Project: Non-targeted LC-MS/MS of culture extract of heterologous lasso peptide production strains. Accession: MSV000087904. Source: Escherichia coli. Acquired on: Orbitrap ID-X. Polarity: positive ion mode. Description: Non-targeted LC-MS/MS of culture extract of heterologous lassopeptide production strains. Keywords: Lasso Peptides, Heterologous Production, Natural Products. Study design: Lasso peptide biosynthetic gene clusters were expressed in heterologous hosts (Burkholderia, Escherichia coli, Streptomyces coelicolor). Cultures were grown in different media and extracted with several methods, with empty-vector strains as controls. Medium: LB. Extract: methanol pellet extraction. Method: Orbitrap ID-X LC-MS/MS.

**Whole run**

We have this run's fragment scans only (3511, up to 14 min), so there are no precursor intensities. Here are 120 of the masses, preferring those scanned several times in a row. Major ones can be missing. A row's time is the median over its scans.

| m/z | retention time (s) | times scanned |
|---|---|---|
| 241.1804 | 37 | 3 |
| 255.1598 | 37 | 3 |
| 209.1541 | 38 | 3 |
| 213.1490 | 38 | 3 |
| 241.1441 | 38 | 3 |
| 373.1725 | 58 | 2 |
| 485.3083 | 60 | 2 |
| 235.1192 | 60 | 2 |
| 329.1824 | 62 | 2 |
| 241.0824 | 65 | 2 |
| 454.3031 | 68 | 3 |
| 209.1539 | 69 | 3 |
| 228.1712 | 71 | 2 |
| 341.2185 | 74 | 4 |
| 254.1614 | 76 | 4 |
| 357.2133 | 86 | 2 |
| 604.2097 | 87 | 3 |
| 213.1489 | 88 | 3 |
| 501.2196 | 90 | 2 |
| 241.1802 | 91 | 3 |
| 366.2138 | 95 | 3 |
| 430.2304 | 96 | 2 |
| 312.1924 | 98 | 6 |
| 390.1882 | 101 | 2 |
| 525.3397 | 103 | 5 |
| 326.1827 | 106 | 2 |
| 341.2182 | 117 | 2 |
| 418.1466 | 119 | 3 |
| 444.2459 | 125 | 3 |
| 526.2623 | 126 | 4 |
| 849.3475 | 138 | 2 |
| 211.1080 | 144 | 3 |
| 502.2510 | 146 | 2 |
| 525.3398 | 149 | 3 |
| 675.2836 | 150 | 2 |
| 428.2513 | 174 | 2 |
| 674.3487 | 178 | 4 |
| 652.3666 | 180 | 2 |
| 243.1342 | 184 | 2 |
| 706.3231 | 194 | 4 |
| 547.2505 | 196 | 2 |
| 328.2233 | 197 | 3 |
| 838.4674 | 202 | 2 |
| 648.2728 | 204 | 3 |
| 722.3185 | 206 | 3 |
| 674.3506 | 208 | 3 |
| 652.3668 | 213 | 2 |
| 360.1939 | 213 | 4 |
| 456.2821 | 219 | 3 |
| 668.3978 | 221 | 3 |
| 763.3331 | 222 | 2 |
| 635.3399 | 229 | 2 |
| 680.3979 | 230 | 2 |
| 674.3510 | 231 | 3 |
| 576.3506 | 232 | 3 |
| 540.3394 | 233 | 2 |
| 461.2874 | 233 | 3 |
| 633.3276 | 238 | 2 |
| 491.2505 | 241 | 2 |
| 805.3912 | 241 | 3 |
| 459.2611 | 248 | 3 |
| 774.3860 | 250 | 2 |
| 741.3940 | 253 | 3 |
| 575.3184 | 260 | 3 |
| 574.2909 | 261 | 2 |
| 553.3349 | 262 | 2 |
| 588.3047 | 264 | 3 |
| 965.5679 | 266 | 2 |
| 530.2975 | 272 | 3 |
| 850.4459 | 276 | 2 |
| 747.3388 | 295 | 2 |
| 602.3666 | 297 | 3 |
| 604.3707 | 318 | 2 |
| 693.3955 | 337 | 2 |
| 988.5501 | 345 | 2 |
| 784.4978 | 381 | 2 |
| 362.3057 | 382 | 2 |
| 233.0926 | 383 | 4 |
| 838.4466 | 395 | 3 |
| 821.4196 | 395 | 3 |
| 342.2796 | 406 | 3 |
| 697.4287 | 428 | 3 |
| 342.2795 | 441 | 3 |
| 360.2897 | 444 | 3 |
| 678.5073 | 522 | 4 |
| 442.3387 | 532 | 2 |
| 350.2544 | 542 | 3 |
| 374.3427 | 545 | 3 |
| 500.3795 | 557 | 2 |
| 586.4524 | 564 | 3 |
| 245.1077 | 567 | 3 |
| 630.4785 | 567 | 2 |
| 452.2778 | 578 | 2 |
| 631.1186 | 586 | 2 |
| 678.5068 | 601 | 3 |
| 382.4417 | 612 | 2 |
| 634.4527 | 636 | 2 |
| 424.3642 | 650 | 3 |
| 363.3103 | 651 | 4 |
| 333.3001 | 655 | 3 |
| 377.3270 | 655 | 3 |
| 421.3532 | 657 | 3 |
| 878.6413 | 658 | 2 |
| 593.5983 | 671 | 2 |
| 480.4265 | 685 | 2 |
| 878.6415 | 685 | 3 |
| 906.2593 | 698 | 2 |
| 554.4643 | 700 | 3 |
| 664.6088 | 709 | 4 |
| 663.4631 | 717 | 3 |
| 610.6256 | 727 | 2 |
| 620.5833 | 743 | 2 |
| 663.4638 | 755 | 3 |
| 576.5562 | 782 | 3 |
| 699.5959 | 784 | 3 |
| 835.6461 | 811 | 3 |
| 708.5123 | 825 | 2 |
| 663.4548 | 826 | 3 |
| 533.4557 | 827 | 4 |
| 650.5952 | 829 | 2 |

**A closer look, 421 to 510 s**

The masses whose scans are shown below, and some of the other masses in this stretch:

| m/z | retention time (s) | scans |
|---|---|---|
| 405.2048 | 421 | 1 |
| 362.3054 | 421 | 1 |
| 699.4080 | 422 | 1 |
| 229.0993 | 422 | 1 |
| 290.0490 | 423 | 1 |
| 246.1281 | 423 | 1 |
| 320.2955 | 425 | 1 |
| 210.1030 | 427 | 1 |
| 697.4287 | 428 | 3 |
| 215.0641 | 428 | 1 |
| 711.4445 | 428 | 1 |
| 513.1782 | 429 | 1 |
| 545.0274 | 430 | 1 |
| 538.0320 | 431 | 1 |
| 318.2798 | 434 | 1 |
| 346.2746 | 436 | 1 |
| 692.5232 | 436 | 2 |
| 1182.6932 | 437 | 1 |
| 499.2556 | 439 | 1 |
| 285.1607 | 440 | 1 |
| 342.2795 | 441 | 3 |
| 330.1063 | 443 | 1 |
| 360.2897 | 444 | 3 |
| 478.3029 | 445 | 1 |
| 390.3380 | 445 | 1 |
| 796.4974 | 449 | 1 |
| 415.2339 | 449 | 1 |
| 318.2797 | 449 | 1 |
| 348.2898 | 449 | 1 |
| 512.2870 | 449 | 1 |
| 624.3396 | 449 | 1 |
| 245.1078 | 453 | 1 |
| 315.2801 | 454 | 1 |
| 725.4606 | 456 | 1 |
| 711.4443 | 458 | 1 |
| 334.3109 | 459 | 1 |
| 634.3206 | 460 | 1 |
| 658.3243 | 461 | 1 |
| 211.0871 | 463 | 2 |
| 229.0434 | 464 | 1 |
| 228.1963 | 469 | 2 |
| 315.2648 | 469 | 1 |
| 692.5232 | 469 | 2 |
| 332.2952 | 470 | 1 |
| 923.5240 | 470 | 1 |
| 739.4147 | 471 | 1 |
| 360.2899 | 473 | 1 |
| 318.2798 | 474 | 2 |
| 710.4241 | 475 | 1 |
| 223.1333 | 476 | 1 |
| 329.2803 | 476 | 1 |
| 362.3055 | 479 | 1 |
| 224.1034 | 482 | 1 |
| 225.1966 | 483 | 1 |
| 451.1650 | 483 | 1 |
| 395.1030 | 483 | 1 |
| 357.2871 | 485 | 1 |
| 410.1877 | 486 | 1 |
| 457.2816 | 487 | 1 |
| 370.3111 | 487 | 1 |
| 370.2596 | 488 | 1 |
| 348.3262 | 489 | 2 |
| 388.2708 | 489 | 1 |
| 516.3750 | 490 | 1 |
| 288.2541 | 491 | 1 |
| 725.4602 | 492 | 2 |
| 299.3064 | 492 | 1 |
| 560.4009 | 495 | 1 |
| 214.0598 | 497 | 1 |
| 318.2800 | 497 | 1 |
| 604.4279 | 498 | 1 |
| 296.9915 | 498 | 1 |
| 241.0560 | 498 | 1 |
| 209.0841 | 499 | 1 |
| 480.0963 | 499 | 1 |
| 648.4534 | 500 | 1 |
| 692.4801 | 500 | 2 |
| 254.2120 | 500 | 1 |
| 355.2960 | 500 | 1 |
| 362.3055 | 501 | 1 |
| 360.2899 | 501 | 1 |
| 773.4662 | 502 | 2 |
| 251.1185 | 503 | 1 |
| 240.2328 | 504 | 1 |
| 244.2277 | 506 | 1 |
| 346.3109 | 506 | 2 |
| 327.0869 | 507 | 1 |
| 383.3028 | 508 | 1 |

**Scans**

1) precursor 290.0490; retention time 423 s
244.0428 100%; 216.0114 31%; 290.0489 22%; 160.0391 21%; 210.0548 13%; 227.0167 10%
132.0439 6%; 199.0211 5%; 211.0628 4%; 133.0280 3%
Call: C14H12NO4S+; most likely C14H11NO4S as [M+H]+. No structure assigned. Estimated probability 0.86.
Peak formulas, by exact mass:
m/z 290.0489 C14H12NO4S+ precursor
m/z 244.0428 C13H10NO2S+
m/z 227.0167 C13H7O2S+
m/z 216.0114 C11H6NO2S+
m/z 210.0548 C13H8NO2+
m/z 199.0211 C12H7OS+
m/z 160.0391 C9H6NO2+
m/z 132.0439 C8H6NO+

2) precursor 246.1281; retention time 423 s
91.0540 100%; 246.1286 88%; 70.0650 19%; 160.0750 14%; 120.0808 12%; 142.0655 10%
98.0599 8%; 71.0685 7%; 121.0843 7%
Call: Ion formula C18H16N+; adduct and structure open. Estimated probability 0.99.
Candidates, with the chance of each:
1-benzyl-4-phenylpyridin-1-ium, c1ccc(C[n+]2ccc(-c3ccccc3)cc2)cc1 as [M]+ (0.13)
3-phenyl-1-quinolin-2-ylpropan-1-ol, OC(CCc1ccccc1)c1ccc2ccccc2n1 as [M+H-H2O]+ (0.04)
something else (0.83)
Peak formulas, by exact mass:
m/z 246.1286 C18H16N+ precursor
m/z 142.0655 C10H8N+
m/z 120.0808 C8H10N+
m/z 91.0540 C7H7+
m/z 70.0650 C4H8N+

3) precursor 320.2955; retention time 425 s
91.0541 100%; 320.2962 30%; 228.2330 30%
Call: Ion formula C21H38NO+; adduct and structure open. Estimated probability 1.00. Likely class: Benzene and substituted derivatives.
Candidates for C21H38NO [M]+, with the chance of each:
benzyl-(2-hydroxydodecyl)-dimethylazanium, CCCCCCCCCCC(O)C[N+](C)(C)Cc1ccccc1 (0.18)
benzyl-(12-hydroxydodecyl)-dimethylazanium, C[N+](C)(CCCCCCCCCCCCO)Cc1ccccc1 (0.12)
benzyl-(11-hydroxydodecyl)-dimethylazanium, CC(O)CCCCCCCCCC[N+](C)(C)Cc1ccccc1 (0.05)
something else (0.65)
Peak formulas, by exact mass:
m/z 320.2962 C21H38NO+ precursor
m/z 228.2330 C14H30NO+
m/z 91.0541 C7H7+

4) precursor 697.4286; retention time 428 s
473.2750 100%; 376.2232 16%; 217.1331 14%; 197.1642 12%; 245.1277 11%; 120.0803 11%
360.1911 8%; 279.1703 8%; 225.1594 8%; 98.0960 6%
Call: C37H57N6O7+; most likely C37H56N6O7 as [M+H]+. No structure assigned. Estimated probability 0.95. Likely class: Polypeptides.
Peak formulas, by exact mass:
m/z 473.2750 C25H37N4O5+
m/z 376.2232 C20H30N3O4+
m/z 360.1911 C19H26N3O4+
m/z 279.1703 C15H23N2O3+
m/z 245.1277 C14H17N2O2+
m/z 225.1594 C12H21N2O2+
m/z 217.1331 C13H17N2O+
m/z 197.1642 C11H21N2O+
m/z 120.0803 C8H10N+
m/z 98.0960 C6H12N+

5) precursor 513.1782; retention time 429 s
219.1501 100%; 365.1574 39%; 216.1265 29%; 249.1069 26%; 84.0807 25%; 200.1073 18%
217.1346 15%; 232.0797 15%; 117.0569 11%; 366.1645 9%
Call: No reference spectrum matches. No confident formula. Small ions: 84.0807 C5H10N+. Often a marker: 84.0807 (lysine or pipecolate immonium); isomers are possible.

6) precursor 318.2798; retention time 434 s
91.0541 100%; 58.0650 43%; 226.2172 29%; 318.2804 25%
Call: Ion formula C21H36NO+; adduct and structure open. Estimated probability 1.00.
Peak formulas, by exact mass:
m/z 318.2804 C21H36NO+ precursor
m/z 226.2172 C14H28NO+
m/z 91.0541 C7H7+
m/z 58.0650 C3H8N+

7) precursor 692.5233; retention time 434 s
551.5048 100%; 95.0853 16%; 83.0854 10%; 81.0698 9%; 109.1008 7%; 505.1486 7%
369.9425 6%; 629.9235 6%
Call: [M+H]+ of PE 32:0, C37H74NO8P (rule-based lipid annotation).
Peak formulas, by exact mass:
m/z 551.5048 C35H67O4+
m/z 109.1008 C8H13+
m/z 95.0853 C7H11+
m/z 83.0854 C6H11+
m/z 81.0698 C6H9+

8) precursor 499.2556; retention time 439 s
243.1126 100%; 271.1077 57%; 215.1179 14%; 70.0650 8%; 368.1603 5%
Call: C26H35N4O6+; most likely C26H34N4O6 as [M+H]+. No structure assigned. Estimated probability 0.98.
Peak formulas, by exact mass:
m/z 368.1603 C20H22N3O4+
m/z 271.1077 C15H15N2O3+
m/z 243.1126 C14H15N2O2+
m/z 215.1179 C13H15N2O+
m/z 70.0650 C4H8N+

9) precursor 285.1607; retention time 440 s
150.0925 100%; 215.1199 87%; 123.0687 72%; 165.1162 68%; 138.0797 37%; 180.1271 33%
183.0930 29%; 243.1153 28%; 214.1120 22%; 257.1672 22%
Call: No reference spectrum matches. No confident formula.

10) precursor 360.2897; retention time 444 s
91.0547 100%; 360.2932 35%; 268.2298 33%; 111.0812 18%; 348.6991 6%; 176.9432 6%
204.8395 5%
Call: Ion formula C23H38NO2+; adduct and structure open. Estimated probability 0.99.
Peak formulas, by exact mass:
m/z 360.2932 C23H38NO2+ precursor
m/z 111.0812 C7H11O+
m/z 91.0547 C7H7+

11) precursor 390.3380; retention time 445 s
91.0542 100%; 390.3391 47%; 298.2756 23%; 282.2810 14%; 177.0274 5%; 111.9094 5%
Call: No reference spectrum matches. Ranked ion formulas (unconfirmed): C25H44NO2+ 0.15. Small ions: 91.0542 C7H7+. Often a marker: 91.0542 (benzyl or tropylium); isomers are possible.

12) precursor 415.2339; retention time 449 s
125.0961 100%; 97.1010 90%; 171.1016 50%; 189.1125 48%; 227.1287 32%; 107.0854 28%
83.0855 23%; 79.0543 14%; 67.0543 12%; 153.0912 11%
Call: Ion formula C21H35O8+; adduct and structure open. Estimated probability 0.96.
Peak formulas, by exact mass:
m/z 189.1125 C9H17O4+
m/z 171.1016 C9H15O3+
m/z 153.0912 C9H13O2+
m/z 125.0961 C8H13O+
m/z 107.0854 C8H11+
m/z 97.1010 C7H13+
m/z 83.0855 C6H11+
m/z 79.0543 C6H7+
m/z 67.0543 C5H7+

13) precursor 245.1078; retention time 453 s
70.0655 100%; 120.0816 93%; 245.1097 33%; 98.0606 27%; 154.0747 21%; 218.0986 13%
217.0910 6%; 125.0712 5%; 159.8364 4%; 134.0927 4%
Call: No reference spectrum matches. No confident formula. Small ions: 98.0606 C5H8NO+, 70.0655 C4H8N+. Often a marker: 70.0655 (proline immonium); isomers are possible.

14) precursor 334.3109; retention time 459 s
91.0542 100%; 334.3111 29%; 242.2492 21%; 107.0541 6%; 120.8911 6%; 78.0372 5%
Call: Ion formula C22H40NO+; adduct and structure open. Estimated probability 1.00.
Peak formulas, by exact mass:
m/z 334.3111 C22H40NO+ precursor
m/z 91.0542 C7H7+

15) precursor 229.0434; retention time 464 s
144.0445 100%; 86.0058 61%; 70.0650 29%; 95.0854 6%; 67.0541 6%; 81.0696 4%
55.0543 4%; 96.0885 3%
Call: Likely Indothiazinone, O=C(c1nccs1)c1c[nH]c2ccccc12 (C12H8N2OS, [M+H]+). Estimated probability 0.79. Likely class: Indoles and derivatives.
Candidates for C12H8N2OS [M+H]+, with the chance of each:
Indothiazinone, O=C(c1nccs1)c1c[nH]c2ccccc12 (0.79)
something else (0.21)
Peak formulas, by exact mass:
m/z 144.0445 C9H6NO+ (piece *C(=O)c1c[nH]c2ccccc12)
m/z 86.0058 C3H4NS+

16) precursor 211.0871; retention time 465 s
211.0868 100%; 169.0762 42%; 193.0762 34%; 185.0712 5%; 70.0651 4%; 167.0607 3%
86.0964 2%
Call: [M+H]+, C13H10N2O, CC(=O)c1nccc2c1[nH]c1ccccc12, 1-acetyl beta carboline [level 2]. Compound class: Alkaloids and derivatives / Harmala alkaloids.
Peak formulas, by exact mass:
m/z 211.0868 C13H11N2O+ precursor
m/z 193.0762 C13H9N2+
m/z 185.0712 C11H9N2O+
m/z 169.0762 C11H9N2+
m/z 167.0607 C11H7N2+

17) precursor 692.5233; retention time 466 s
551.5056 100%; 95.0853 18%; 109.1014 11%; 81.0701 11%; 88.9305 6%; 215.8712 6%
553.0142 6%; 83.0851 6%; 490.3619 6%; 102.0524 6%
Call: Lipid: PE 32:0 (C37H74NO8P, [M+H]+).
Peak formulas, by exact mass:
m/z 109.1014 C8H13+
m/z 95.0853 C7H11+
m/z 83.0851 C6H11+
m/z 81.0701 C6H9+

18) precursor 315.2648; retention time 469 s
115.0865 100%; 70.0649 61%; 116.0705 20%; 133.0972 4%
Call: Likely Ornithine-C12:0, CCCCCCCCCCCC(=O)NC(CCCN)C(=O)O or a close isomer (C17H34N2O3, [M+H]+). Estimated probability 0.82.
Peak formulas, by exact mass:
m/z 116.0705 C5H10NO2+
m/z 115.0865 C5H11N2O+
m/z 70.0649 C4H8N+

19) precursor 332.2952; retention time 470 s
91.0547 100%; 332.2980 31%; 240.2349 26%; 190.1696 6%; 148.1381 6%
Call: Ion formula C22H38NO+; adduct and structure open. Estimated probability 0.98.
Peak formulas, by exact mass:
m/z 332.2980 C22H38NO+ precursor
m/z 91.0547 C7H7+

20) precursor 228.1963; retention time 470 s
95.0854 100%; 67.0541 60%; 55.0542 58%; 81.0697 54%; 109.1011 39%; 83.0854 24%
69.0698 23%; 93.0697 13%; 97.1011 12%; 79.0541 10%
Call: Ion formula C13H26NO2+; adduct and structure open. Estimated probability 1.00.
Peak formulas, by exact mass:
m/z 109.1011 C8H13+
m/z 97.1011 C7H13+
m/z 95.0854 C7H11+
m/z 93.0697 C7H9+
m/z 83.0854 C6H11+
m/z 81.0697 C6H9+
m/z 79.0541 C6H7+
m/z 69.0698 C5H9+
m/z 67.0541 C5H7+
m/z 55.0542 C4H7+

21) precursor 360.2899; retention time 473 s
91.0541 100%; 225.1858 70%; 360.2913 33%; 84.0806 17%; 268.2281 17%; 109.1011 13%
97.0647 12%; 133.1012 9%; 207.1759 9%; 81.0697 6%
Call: Ion formula C23H38NO2+; adduct and structure open. Estimated probability 0.99.
Peak formulas, by exact mass:
m/z 360.2913 C23H38NO2+ precursor
m/z 268.2281 C16H30NO2+
m/z 133.1012 C10H13+
m/z 109.1011 C8H13+
m/z 97.0647 C6H9O+
m/z 91.0541 C7H7+
m/z 84.0806 C5H10N+
m/z 81.0697 C6H9+

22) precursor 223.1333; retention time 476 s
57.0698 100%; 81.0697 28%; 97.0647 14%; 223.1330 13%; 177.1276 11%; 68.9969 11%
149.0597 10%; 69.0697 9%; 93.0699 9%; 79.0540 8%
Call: Ion formula C13H19O3+; adduct and structure open. Estimated probability 1.00.
Peak formulas, by exact mass:
m/z 223.1330 C13H19O3+ precursor
m/z 177.1276 C12H17O+
m/z 149.0597 C9H9O2+
m/z 97.0647 C6H9O+
m/z 93.0699 C7H9+
m/z 81.0697 C6H9+
m/z 79.0540 C6H7+
m/z 69.0697 C5H9+
m/z 68.9969 C3HO2+
m/z 57.0698 C4H9+

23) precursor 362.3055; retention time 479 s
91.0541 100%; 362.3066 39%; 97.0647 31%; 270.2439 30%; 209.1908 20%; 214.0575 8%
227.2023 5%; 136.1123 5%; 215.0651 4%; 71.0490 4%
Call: Ion formula C23H40NO2+; adduct and structure open. Estimated probability 1.00. Likely class: Benzene and substituted derivatives.
Peak formulas, by exact mass:
m/z 362.3066 C23H40NO2+ precursor
m/z 209.1908 C14H25O+
m/z 136.1123 C9H14N+
m/z 97.0647 C6H9O+
m/z 91.0541 C7H7+

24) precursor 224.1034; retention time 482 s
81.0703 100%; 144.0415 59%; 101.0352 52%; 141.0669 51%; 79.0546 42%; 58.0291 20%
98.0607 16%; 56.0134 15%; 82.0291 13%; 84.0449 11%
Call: C10H14N3O3+; most likely C10H13N3O3 as [M+H]+. No structure assigned. Estimated probability 0.97.
Peak formulas, by exact mass:
m/z 101.0352 C3H5N2O2+
m/z 98.0607 C5H8NO+
m/z 84.0449 C4H6NO+
m/z 82.0291 C4H4NO+
m/z 81.0703 C6H9+
m/z 79.0546 C6H7+
m/z 58.0291 C2H4NO+
m/z 56.0134 C2H2NO+

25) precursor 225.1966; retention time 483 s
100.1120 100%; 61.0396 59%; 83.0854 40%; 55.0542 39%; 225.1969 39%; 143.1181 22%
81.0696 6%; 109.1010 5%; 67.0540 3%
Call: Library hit: Dicyclohexylurea; C13H24N2O; [M+H]+; C(=O)(NC1CCCCC1)NC1CCCCC1. Class: Organic acids and derivatives / Organic carbonic acids and derivatives.
Peak formulas, by exact mass:
m/z 225.1969 C13H25N2O+ precursor
m/z 143.1181 C7H15N2O+ (piece *NC(=O)NC1CCCCC1)
m/z 100.1120 C6H14N+ (piece *NC1CCCCC1)
m/z 83.0854 C6H11+ (piece *C1CCCCC1)
m/z 55.0542 C4H7+

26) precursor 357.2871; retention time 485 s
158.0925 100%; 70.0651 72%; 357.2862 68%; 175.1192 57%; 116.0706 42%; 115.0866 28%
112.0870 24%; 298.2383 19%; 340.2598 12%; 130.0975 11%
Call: C18H36N4O3, seen as [M+H]+. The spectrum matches Arg-C12:0, CCCCCCCCCCCC(=O)NC(CCCNC(=N)N)C(=O)O (MSI level 2). Branching and double-bond position are not determined by this spectrum.
Peak formulas, by exact mass:
m/z 357.2862 C18H37N4O3+ precursor
m/z 340.2598 C18H34N3O3+
m/z 298.2383 C17H32NO3+
m/z 175.1192 C6H15N4O2+
m/z 158.0925 C6H12N3O2+
m/z 130.0975 C5H12N3O+
m/z 116.0706 C5H10NO2+
m/z 115.0866 C5H11N2O+
m/z 112.0870 C5H10N3+
m/z 70.0651 C4H8N+

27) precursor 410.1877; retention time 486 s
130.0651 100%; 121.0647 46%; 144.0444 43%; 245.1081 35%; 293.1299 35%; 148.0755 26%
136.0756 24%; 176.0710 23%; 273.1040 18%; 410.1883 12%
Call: C26H24N3O2+; most likely C26H23N3O2 as [M+H]+. No structure assigned. Estimated probability 0.83.
Peak formulas, by exact mass:
m/z 410.1883 C26H24N3O2+ precursor
m/z 245.1081 C17H13N2+
m/z 176.0710 C10H10NO2+
m/z 148.0755 C9H10NO+
m/z 144.0444 C9H6NO+
m/z 136.0756 C8H10NO+
m/z 130.0651 C9H8N+
m/z 121.0647 C8H9O+

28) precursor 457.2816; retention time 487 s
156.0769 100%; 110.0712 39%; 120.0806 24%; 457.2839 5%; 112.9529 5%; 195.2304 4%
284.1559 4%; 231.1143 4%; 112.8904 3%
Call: C25H37N4O4+; most likely C25H36N4O4 as [M+H]+. No structure assigned. Estimated probability 0.99. Likely class: Carboxylic acids and derivatives.
Candidates for C25H36N4O4 [M+H]+, with the chance of each:
CCCCCCCCCC(=O)NC(Cc1ccccc1)C(=O)NC(Cc1cnc[nH]1)C(=O)O (in silico) (0.15)
CCCCCCCCCC(=O)NC(Cc1cnc[nH]1)C(=O)NC(Cc1ccccc1)C(=O)O (in silico) (0.07)
something else (0.78)
Peak formulas, by exact mass:
m/z 457.2839 C25H37N4O4+ precursor
m/z 156.0769 C6H10N3O2+
m/z 120.0806 C8H10N+
m/z 110.0712 C5H8N3+

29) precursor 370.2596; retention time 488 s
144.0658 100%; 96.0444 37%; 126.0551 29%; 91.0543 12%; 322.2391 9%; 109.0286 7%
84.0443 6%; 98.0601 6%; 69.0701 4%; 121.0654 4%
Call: Ion formula C20H36NO5+; adduct and structure open. Estimated probability 1.00.
Peak formulas, by exact mass:
m/z 144.0658 C6H10NO3+
m/z 126.0551 C6H8NO2+
m/z 109.0286 C6H5O2+
m/z 98.0601 C5H8NO+
m/z 96.0444 C5H6NO+
m/z 91.0543 C7H7+
m/z 84.0443 C4H6NO+
m/z 69.0701 C5H9+

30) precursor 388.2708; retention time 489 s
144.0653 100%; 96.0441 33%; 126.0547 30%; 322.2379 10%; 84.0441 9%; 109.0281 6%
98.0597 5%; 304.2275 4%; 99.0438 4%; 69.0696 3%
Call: Ion formula C20H38NO6+; adduct and structure open. Estimated probability 0.96.
Peak formulas, by exact mass:
m/z 322.2379 C19H32NO3+
m/z 144.0653 C6H10NO3+
m/z 126.0547 C6H8NO2+
m/z 109.0281 C6H5O2+
m/z 98.0597 C5H8NO+
m/z 96.0441 C5H6NO+
m/z 84.0441 C4H6NO+

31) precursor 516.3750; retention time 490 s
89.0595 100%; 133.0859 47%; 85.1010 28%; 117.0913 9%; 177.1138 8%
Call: C24H54NO10+; most likely C24H50O10 as [M+NH4]+. No structure assigned. Estimated probability 0.98. Likely class: Organooxygen compounds.
Candidates for C24H50O10 [M+NH4]+, with the chance of each:
CCCCCCOCCOCCOCCOCCOCCOCCOCCOCCOCCO (0.47)
CCC(C)CCOCCOCCOCCOCCOCCOCCOCCOCCOCCO (in silico) (0.03)
something else (0.50)
Peak formulas, by exact mass:
m/z 133.0859 C6H13O3+
m/z 117.0913 C6H13O2+
m/z 89.0595 C4H9O2+
m/z 85.1010 C6H13+

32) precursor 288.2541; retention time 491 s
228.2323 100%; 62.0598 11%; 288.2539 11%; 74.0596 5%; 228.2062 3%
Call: Ion formula C16H34NO3+; adduct and structure open. Estimated probability 0.99.
Peak formulas, by exact mass:
m/z 288.2539 C16H34NO3+ precursor
m/z 228.2323 C14H30NO+
m/z 74.0596 C3H8NO+
m/z 62.0598 C2H8NO+

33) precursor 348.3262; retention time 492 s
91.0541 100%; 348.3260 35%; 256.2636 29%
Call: C23H42NO+; most likely C23H42NO as [M]+. No structure assigned. Estimated probability 0.90. Likely class: Benzene and substituted derivatives.
Candidates for C23H42NO [M]+, with the chance of each:
CCCCCCCCCCCCC(O)C[N+](C)(C)Cc1ccccc1 (in silico) (0.16)
something else (0.84)
Peak formulas, by exact mass:
m/z 348.3260 C23H42NO+ precursor
m/z 256.2636 C16H34NO+
m/z 91.0541 C7H7+

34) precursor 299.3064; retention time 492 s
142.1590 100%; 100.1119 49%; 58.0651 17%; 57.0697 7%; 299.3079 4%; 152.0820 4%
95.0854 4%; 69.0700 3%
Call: Ion formula C18H39N2O+; adduct and structure open. Estimated probability 0.90.
Peak formulas, by exact mass:
m/z 299.3079 C18H39N2O+ precursor
m/z 142.1590 C9H20N+
m/z 100.1119 C6H14N+
m/z 58.0651 C3H8N+
m/z 57.0697 C4H9+

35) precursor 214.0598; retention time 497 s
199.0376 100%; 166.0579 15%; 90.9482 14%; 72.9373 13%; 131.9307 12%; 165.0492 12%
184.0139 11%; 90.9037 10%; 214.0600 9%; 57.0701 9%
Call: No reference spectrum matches. No confident formula.

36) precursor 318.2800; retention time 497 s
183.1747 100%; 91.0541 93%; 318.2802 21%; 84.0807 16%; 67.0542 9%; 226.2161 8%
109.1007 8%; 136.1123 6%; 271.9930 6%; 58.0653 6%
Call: Ion formula C21H36NO+; adduct and structure open. Estimated probability 1.00. Likely class: Benzene and substituted derivatives.
Peak formulas, by exact mass:
m/z 318.2802 C21H36NO+ precursor
m/z 226.2161 C14H28NO+
m/z 183.1747 C12H23O+
m/z 136.1123 C9H14N+
m/z 109.1007 C8H13+
m/z 91.0541 C7H7+
m/z 84.0807 C5H10N+
m/z 67.0542 C5H7+
m/z 58.0653 C3H8N+

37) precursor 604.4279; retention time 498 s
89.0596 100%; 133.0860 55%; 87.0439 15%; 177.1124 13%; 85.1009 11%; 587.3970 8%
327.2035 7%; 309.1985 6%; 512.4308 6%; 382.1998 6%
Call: C28H62NO12+; most likely C28H58O12 as [M+NH4]+. No structure assigned. Estimated probability 0.90. Likely class: Organooxygen compounds.
Candidates for C28H58O12 [M+NH4]+, with the chance of each:
CC(CO)OCC(C)OCC(C)OCC(C)OCC(C)OCC(C)OCCOCCOCCOCCOCCO (in silico) (0.09)
CC(O)COC(C)COC(C)COC(C)COC(C)COC(C)COCCOCCOCCOCCOCCO (in silico) (0.04)
something else (0.87)
Peak formulas, by exact mass:
m/z 177.1124 C8H17O4+
m/z 133.0860 C6H13O3+
m/z 89.0596 C4H9O2+
m/z 87.0439 C4H7O2+
m/z 85.1009 C6H13+

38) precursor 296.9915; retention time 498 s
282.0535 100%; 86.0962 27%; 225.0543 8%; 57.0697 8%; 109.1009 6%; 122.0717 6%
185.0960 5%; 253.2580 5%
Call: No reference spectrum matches. No confident formula. Small ions: 86.0962 C5H12N+, 57.0697 C4H9+. Often a marker: 86.0962 (leucine or isoleucine immonium); isomers are possible.

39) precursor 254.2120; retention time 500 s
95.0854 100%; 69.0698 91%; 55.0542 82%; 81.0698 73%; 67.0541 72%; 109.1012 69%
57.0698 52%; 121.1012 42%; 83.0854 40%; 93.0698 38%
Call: Ion formula C15H28NO2+; adduct and structure open. Estimated probability 0.99.
Peak formulas, by exact mass:
m/z 121.1012 C9H13+
m/z 109.1012 C8H13+
m/z 95.0854 C7H11+
m/z 93.0698 C7H9+
m/z 83.0854 C6H11+
m/z 81.0698 C6H9+
m/z 69.0698 C5H9+
m/z 67.0541 C5H7+
m/z 57.0698 C4H9+
m/z 55.0542 C4H7+

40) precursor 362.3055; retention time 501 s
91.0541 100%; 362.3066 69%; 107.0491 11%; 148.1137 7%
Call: Ion formula C23H40NO2+; adduct and structure open. Estimated probability 0.95.
Peak formulas, by exact mass:
m/z 362.3066 C23H40NO2+ precursor
m/z 107.0491 C7H7O+
m/z 91.0541 C7H7+

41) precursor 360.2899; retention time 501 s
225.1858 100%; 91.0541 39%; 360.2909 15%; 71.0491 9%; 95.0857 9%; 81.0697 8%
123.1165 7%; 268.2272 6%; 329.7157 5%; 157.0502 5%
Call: Ion formula C23H38NO2+; adduct and structure open.

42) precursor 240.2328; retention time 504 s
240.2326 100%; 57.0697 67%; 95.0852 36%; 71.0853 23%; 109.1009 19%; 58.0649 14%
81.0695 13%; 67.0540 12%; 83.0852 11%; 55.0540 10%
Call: Ion formula C15H30NO+; adduct and structure open. Estimated probability 1.00.
Peak formulas, by exact mass:
m/z 240.2326 C15H30NO+ precursor
m/z 109.1009 C8H13+
m/z 95.0852 C7H11+
m/z 83.0852 C6H11+
m/z 81.0695 C6H9+
m/z 71.0853 C5H11+
m/z 67.0540 C5H7+
m/z 58.0649 C3H8N+
m/z 57.0697 C4H9+
m/z 55.0540 C4H7+

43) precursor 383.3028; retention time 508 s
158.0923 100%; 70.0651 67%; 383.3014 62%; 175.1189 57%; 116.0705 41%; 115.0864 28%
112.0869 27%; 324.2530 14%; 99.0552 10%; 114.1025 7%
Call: C20H39N4O3+; most likely C20H38N4O3 as [M+H]+. No structure assigned. Estimated probability 0.96. Likely class: Carboxylic acids and derivatives.
Peak formulas, by exact mass:
m/z 383.3014 C20H39N4O3+ precursor
m/z 324.2530 C19H34NO3+
m/z 175.1189 C6H15N4O2+
m/z 158.0923 C6H12N3O2+
m/z 116.0705 C5H10NO2+
m/z 115.0864 C5H11N2O+
m/z 114.1025 C5H12N3+
m/z 112.0869 C5H10N3+
m/z 99.0552 C4H7N2O+
m/z 70.0651 C4H8N+

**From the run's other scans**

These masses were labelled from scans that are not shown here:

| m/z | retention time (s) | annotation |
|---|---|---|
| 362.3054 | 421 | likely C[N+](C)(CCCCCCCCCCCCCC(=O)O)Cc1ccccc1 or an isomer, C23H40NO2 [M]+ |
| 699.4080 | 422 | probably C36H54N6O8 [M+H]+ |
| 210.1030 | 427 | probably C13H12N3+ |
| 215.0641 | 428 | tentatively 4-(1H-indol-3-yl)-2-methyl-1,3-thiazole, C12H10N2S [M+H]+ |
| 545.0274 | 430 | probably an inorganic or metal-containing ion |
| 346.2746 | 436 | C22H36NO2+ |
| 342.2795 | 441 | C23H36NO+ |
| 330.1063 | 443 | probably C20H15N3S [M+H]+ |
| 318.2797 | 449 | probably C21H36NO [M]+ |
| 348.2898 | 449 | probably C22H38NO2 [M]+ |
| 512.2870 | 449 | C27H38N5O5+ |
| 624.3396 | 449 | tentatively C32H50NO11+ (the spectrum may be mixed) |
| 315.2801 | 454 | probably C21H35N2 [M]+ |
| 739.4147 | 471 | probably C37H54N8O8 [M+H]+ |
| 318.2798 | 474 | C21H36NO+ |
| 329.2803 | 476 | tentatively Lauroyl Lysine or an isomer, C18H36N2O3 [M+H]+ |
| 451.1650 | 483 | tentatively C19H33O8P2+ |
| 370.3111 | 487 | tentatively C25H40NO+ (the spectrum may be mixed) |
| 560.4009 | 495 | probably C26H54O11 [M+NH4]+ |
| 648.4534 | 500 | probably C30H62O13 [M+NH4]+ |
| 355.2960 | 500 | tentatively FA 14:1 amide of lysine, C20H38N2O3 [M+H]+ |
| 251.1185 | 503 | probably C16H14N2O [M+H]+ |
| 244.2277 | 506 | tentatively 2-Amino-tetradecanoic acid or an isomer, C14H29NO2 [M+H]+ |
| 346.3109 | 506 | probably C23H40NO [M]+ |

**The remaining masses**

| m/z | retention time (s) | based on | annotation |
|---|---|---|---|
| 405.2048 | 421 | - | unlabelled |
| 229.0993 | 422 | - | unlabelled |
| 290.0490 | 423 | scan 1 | probably C14H11NO4S [M+H]+ |
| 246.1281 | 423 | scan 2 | C18H16N+ |
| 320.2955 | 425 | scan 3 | C21H38NO+ |
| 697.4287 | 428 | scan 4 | probably C37H56N6O7 [M+H]+ |
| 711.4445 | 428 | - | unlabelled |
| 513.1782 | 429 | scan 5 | unlabelled |
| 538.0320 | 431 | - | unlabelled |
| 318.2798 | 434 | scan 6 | C21H36NO+ |
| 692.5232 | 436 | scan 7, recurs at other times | PE 32:0, C37H74NO8P [M+H]+ (perhaps background, or a peak's tail) |
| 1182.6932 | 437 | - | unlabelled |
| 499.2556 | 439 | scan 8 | probably C26H34N4O6 [M+H]+ |
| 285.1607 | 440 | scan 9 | unlabelled |
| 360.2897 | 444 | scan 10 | C23H38NO2+ |
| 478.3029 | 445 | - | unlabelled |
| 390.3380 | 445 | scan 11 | unlabelled |
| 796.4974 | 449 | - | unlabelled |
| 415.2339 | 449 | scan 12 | C21H35O8+ |
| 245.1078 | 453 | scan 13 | unlabelled |
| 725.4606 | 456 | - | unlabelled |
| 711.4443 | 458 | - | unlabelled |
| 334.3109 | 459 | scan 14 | C22H40NO+ |
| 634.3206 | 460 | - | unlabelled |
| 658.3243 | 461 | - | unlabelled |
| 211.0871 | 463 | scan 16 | putatively 1-acetyl beta carboline, C13H10N2O [M+H]+ |
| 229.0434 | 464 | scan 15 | likely Indothiazinone, C12H8N2OS [M+H]+ |
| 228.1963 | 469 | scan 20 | C13H26NO2+ |
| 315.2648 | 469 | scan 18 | likely Ornithine-C12:0 or an isomer, C17H34N2O3 [M+H]+ |
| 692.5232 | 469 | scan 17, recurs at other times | PE 32:0, C37H74NO8P [M+H]+ (perhaps background, or a peak's tail) |
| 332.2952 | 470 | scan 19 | C22H38NO+ |
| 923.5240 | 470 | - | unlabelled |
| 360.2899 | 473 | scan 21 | C23H38NO2+ |
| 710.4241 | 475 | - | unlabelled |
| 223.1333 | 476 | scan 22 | C13H19O3+ |
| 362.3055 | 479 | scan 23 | C23H40NO2+ |
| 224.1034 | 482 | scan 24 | probably C10H13N3O3 [M+H]+ |
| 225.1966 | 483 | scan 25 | putatively Dicyclohexylurea, C13H24N2O [M+H]+, usually a lab contaminant |
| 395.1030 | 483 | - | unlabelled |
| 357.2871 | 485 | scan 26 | putatively Arg-C12:0 or an isomer, C18H36N4O3 [M+H]+ |
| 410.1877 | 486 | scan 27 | probably C26H23N3O2 [M+H]+ |
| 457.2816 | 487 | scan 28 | probably C25H36N4O4 [M+H]+ |
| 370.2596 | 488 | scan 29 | C20H36NO5+ |
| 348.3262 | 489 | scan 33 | probably C23H42NO [M]+ |
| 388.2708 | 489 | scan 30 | C20H38NO6+ |
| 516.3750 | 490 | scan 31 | probably C24H50O10 [M+NH4]+ |
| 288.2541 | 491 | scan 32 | C16H34NO3+ |
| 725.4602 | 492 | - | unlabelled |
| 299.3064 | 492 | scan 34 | C18H39N2O+ |
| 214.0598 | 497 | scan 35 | unlabelled |
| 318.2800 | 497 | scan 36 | C21H36NO+ |
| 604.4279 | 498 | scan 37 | probably C28H58O12 [M+NH4]+ |
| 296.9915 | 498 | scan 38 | unlabelled |
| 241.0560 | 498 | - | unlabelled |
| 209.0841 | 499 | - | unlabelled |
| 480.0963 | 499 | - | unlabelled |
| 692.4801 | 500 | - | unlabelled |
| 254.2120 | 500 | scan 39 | C15H28NO2+ |
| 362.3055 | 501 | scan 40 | C23H40NO2+ |
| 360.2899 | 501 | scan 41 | probably C23H38NO2+ |
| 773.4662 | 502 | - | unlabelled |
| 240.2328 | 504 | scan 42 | C15H30NO+ |
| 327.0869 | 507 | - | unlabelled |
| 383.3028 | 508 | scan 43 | probably C20H38N4O3 [M+H]+ |